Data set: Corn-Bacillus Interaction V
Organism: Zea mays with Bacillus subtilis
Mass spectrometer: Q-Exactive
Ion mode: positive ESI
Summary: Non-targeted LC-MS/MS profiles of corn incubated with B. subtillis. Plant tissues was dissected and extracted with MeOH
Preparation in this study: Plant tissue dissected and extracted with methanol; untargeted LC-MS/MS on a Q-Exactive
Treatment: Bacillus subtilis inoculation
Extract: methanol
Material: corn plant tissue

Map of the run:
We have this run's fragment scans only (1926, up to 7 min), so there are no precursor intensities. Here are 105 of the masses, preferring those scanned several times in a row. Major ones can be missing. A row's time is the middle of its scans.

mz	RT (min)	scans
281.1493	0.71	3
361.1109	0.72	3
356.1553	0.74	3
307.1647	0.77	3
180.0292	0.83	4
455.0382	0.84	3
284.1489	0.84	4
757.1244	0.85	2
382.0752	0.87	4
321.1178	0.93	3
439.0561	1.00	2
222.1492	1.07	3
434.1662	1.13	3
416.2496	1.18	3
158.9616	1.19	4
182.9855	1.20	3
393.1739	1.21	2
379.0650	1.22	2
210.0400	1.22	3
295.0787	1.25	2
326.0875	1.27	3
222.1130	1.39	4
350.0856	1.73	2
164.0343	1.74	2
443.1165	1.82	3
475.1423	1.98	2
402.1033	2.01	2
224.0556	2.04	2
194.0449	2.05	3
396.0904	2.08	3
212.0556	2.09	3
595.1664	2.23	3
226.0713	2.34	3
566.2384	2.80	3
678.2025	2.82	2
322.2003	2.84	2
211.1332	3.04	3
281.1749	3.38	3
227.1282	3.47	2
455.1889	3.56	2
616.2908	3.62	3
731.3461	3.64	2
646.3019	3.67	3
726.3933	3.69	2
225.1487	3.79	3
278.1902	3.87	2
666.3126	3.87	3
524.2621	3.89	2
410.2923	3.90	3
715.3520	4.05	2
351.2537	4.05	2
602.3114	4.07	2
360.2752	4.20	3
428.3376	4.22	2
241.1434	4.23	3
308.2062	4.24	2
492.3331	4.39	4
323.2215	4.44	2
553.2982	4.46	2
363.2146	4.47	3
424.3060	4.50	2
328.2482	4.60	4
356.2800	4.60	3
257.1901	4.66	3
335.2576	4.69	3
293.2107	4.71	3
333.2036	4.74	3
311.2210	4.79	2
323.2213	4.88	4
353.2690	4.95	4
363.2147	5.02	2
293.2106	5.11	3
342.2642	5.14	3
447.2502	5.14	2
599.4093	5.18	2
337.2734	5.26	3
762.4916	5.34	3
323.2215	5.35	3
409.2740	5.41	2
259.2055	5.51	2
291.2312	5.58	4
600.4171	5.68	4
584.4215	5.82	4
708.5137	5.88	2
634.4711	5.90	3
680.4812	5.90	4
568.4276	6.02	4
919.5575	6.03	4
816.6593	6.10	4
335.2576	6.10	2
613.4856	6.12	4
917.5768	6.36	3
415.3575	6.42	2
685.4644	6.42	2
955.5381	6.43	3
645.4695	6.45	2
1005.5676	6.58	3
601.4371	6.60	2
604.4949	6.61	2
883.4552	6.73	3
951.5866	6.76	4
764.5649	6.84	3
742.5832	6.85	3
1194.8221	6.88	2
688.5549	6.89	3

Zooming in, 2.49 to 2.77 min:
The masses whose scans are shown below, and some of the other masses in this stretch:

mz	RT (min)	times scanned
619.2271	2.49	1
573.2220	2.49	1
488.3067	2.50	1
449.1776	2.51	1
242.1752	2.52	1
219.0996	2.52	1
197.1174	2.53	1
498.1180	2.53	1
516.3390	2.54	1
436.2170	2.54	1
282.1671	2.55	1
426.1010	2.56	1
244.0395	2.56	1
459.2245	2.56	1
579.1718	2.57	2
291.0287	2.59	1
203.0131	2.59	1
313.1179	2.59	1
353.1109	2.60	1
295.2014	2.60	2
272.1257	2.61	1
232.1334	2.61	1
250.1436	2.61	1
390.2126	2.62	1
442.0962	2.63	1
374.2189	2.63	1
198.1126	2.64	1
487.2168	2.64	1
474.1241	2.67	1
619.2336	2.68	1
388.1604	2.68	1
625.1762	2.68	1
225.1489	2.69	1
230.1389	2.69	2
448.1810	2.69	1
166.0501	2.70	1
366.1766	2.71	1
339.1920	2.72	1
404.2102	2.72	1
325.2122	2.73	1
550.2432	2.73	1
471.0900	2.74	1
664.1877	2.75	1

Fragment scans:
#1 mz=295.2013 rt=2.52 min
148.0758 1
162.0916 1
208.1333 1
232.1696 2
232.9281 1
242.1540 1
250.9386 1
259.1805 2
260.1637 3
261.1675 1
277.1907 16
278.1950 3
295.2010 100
Level 4: C16H26N2O3 | [M+H]+.

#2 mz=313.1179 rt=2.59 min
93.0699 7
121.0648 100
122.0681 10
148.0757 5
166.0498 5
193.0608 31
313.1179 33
Likely formula C17H16N2O4 ([M+H]+, ion C17H17N2O4+). A better scan would help confirm this.
Chance of each structure: 0.09 O=C1COc2cc(C(=O)NC3CCCc4occc43)ccc2N1 as [M+H]+ | 0.04 Miraxanthin-III, O=C(O)C1=CC(=CC=NCCc2ccc(O)cc2)CC(C(=O)O)N1 as [M+H-H2O]+ | 0.03 O=C(C=Cc1ccc([N+](=O)[O-])cc1)NCCc1ccc(O)cc1 as [M+H]+ | 0.84 not listed

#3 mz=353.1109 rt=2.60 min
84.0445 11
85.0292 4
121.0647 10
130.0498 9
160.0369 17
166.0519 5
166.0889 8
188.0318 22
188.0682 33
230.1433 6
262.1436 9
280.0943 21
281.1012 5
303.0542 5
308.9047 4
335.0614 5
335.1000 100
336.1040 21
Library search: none. Formula candidates: C17H16F3N2O3+, score 0.77; C17H18N2NaO5+, score 0.18. If right, neutral C17H15F3N2O3, [M+H]+. Losses from the precursor: H2O to 335.1000. Small ions: 130.0498 C5H8NO3+, 84.0445 C4H6NO+.

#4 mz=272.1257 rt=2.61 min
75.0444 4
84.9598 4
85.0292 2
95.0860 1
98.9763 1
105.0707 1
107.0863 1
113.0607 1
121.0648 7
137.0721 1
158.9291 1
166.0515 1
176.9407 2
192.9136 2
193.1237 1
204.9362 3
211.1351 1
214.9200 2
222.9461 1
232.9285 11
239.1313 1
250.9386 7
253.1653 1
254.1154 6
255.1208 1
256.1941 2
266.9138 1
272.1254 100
Likely formula C14H19NO3 ([M+Na]+, ion C14H19NNaO3+).

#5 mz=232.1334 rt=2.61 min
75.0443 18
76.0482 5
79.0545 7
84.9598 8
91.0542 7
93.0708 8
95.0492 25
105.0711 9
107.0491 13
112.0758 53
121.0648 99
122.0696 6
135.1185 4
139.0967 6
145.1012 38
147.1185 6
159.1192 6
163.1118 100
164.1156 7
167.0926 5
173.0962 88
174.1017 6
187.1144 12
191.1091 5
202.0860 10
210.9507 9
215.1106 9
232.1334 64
Composition C14H18NO2+; not identified further.

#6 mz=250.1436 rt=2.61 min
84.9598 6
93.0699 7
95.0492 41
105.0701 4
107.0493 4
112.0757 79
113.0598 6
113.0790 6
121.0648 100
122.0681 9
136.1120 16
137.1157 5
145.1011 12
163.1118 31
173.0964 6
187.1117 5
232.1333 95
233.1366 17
Appears at about the same time as scan 4, and the two masses fit one molecule, C14H19NO3, as [M+Na]+ there and [M+H]+ here. That would make the ion C14H20NO3+.

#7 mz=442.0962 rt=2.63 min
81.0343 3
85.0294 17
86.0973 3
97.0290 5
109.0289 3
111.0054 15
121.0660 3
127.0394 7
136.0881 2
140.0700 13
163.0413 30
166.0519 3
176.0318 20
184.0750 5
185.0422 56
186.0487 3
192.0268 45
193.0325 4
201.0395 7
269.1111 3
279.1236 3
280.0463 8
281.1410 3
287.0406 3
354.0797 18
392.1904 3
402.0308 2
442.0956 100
Ion formula probably C16H21NNaO12+.

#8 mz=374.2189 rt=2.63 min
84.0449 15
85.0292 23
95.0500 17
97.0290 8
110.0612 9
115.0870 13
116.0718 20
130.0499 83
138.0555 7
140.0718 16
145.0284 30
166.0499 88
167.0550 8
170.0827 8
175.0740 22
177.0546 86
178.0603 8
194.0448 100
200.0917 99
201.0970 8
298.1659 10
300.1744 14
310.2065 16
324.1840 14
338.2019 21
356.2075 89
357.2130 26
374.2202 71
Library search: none. No formula scored well. Losses from the precursor: H2O to 356.2075. Small ions: 130.0499 C5H8NO3+, 115.0870 C5H11N2O+, 95.0500 C6H7O+, 85.0292 C4H5O2+, 84.0449 C4H6NO+. Commonly read as 84.0449 (glutamate or glutamine fragment), though other structures fit.

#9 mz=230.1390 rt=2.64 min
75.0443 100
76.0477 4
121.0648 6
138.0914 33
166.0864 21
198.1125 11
Likely formula C11H19NO4 ([M+H]+, ion C11H20NO4+).

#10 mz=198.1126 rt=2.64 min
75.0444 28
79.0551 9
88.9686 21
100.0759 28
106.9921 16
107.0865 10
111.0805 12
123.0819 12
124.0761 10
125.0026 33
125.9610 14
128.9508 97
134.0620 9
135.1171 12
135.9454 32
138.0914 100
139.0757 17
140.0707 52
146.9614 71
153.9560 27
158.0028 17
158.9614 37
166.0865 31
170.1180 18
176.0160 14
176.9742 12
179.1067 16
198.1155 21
Ion formula probably C10H16NO3+. Possibly formed in the source. Much of the strong signal is not assigned to this ion.

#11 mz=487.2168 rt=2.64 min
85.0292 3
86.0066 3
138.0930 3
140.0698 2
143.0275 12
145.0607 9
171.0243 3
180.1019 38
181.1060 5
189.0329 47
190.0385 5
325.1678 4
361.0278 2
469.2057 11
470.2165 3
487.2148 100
Ion formula probably C21H36NaO11+. A better scan would help confirm this.

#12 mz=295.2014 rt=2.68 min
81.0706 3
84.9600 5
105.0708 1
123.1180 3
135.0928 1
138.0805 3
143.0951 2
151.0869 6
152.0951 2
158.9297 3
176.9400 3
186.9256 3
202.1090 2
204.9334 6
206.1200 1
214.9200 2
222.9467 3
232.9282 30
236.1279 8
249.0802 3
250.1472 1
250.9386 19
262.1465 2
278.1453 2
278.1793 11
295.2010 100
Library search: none. No formula scored well. Losses from the precursor: C3H9N to 236.1279. Small ions: 151.0869 C8H11N2O+, 81.0706 C6H9+.

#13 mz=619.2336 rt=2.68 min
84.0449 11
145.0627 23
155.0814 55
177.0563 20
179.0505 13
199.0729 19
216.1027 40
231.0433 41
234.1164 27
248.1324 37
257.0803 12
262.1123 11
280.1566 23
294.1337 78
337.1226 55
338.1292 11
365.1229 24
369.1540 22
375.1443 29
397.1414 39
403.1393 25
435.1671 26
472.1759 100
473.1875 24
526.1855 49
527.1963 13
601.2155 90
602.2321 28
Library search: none. No formula scored well. Small ions: 84.0449 C4H6NO+.

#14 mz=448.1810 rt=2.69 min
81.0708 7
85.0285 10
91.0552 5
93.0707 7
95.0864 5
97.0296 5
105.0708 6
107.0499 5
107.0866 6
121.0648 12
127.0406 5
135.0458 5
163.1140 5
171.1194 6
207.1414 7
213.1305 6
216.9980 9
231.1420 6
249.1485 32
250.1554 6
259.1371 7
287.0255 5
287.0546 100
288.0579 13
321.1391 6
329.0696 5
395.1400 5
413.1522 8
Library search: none. No formula scored well. Small ions: 105.0708 C8H9+, 93.0707 C7H9+, 85.0285 C4H5O2+, 81.0708 C6H9+.

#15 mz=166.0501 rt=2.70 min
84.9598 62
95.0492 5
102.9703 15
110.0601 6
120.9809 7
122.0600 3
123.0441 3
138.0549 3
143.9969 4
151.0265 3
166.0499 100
Reads as calcium adduct ion (CaC2H12N3O3+).

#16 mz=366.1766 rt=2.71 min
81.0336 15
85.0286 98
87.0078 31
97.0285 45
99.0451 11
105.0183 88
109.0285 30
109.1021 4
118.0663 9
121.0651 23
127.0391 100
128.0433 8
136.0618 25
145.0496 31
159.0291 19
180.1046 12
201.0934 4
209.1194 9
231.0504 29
Tentatively CCC=CCCOC1OC(COC(=O)CC(=O)O)C(O)C(O)C1O or a related isomer (C15H24O9, [M+NH4]+).
Chance of each structure for C15H24O9 [M+NH4]+: 0.43 CCC=CCCOC1OC(COC(=O)CC(=O)O)C(O)C(O)C1O | 0.57 not listed

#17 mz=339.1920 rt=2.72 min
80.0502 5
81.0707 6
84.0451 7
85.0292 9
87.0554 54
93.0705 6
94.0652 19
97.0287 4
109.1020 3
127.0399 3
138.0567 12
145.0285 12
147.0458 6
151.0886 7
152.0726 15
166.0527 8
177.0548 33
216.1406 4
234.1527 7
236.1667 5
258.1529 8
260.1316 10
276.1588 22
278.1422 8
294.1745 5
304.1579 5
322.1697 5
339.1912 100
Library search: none. Formula candidates: C17H27N2O5+, score 0.24. Small ions: 94.0652 C6H8N+, 87.0554 C3H7N2O+, 85.0292 C4H5O2+, 84.0451 C4H6NO+, 81.0707 C6H9+.

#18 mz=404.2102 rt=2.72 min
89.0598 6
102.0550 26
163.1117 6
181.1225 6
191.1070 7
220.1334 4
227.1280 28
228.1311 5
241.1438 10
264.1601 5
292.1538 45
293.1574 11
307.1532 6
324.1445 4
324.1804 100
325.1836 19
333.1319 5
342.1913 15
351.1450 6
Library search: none. Formula candidates: C19H34NO6S+, score 0.53. Small ions: 102.0550 C4H8NO2+, 89.0598 C4H9O2+.

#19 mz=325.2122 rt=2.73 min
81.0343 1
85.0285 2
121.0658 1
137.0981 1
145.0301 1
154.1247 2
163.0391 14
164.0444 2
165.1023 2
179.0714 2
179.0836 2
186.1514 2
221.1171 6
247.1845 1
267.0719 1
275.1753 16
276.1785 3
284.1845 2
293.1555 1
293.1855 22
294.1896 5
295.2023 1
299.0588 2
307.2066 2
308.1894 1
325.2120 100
Ion formula probably C17H29N2O4+.

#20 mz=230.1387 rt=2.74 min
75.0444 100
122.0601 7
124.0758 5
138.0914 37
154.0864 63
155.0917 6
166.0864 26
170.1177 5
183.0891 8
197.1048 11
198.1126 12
Likely formula C11H19NO4 ([M+H]+, ion C11H20NO4+).

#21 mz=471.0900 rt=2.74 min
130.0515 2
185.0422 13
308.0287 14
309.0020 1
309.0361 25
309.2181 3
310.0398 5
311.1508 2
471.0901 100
Likely Kaempferol-3-O-glucoside, O=c1c(OC2OC(CO)C(O)C(O)C2O)c(-c2ccc(O)cc2)oc2cc(O)cc(O)c12 or a close isomer (C21H20O11, [M+Na]+). Class: Flavonoids.

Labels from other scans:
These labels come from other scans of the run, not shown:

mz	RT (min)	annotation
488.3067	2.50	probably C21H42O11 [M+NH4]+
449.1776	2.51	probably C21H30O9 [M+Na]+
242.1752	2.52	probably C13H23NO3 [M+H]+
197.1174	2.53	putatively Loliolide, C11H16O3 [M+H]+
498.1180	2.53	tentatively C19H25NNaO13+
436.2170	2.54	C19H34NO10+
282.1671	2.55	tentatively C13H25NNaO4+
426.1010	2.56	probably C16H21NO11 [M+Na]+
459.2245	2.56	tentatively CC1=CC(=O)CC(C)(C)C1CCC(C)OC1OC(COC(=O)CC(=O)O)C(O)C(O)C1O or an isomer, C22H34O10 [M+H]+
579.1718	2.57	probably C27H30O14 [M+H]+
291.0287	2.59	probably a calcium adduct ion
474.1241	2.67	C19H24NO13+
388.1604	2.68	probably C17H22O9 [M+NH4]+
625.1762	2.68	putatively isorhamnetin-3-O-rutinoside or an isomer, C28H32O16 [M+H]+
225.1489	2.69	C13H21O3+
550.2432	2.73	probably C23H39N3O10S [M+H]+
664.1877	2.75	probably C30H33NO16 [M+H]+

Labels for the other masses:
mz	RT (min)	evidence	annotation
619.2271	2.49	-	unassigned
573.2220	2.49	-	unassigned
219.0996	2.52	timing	probably [M+Na]+ of the molecule that gives 197.1174 (putatively Loliolide)
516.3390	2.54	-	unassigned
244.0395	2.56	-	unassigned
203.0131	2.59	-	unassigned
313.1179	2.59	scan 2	probably C17H16N2O4 [M+H]+
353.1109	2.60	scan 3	unassigned
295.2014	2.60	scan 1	probably C16H26N2O3 [M+H]+
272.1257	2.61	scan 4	probably C14H19NO3 [M+Na]+
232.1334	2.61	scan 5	C14H18NO2+
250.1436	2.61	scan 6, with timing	probably [M+H]+ of the molecule that gives 272.1257 (C14H19NO3)
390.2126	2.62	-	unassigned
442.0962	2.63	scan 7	tentatively C16H21NNaO12+
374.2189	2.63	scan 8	unassigned
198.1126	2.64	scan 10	tentatively C10H16NO3+ (the spectrum may be mixed)
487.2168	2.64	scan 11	tentatively C21H36NaO11+
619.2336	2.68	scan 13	unassigned
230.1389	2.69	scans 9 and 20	probably C11H19NO4 [M+H]+
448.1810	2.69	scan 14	unassigned
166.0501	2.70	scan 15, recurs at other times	probably a calcium adduct ion (perhaps background, or a peak's tail)
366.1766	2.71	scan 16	tentatively CCC=CCCOC1OC(COC(=O)CC(=O)O)C(O)C(O)C1O or an isomer, C15H24O9 [M+NH4]+
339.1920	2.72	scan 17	unassigned
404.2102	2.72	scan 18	unassigned
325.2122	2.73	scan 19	tentatively C17H29N2O4+
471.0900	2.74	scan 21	likely Kaempferol-3-O-glucoside or an isomer, C21H20O11 [M+Na]+

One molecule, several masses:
- At 2.53 min, 2 masses probably come from one molecule, putatively Loliolide (C11H16O3): 197.1174 [M+H]+ and 219.0996 [M+Na]+.
- At 2.61 min, 2 masses probably come from one molecule, C14H19NO3: 272.1257 [M+Na]+ and 250.1436 [M+H]+.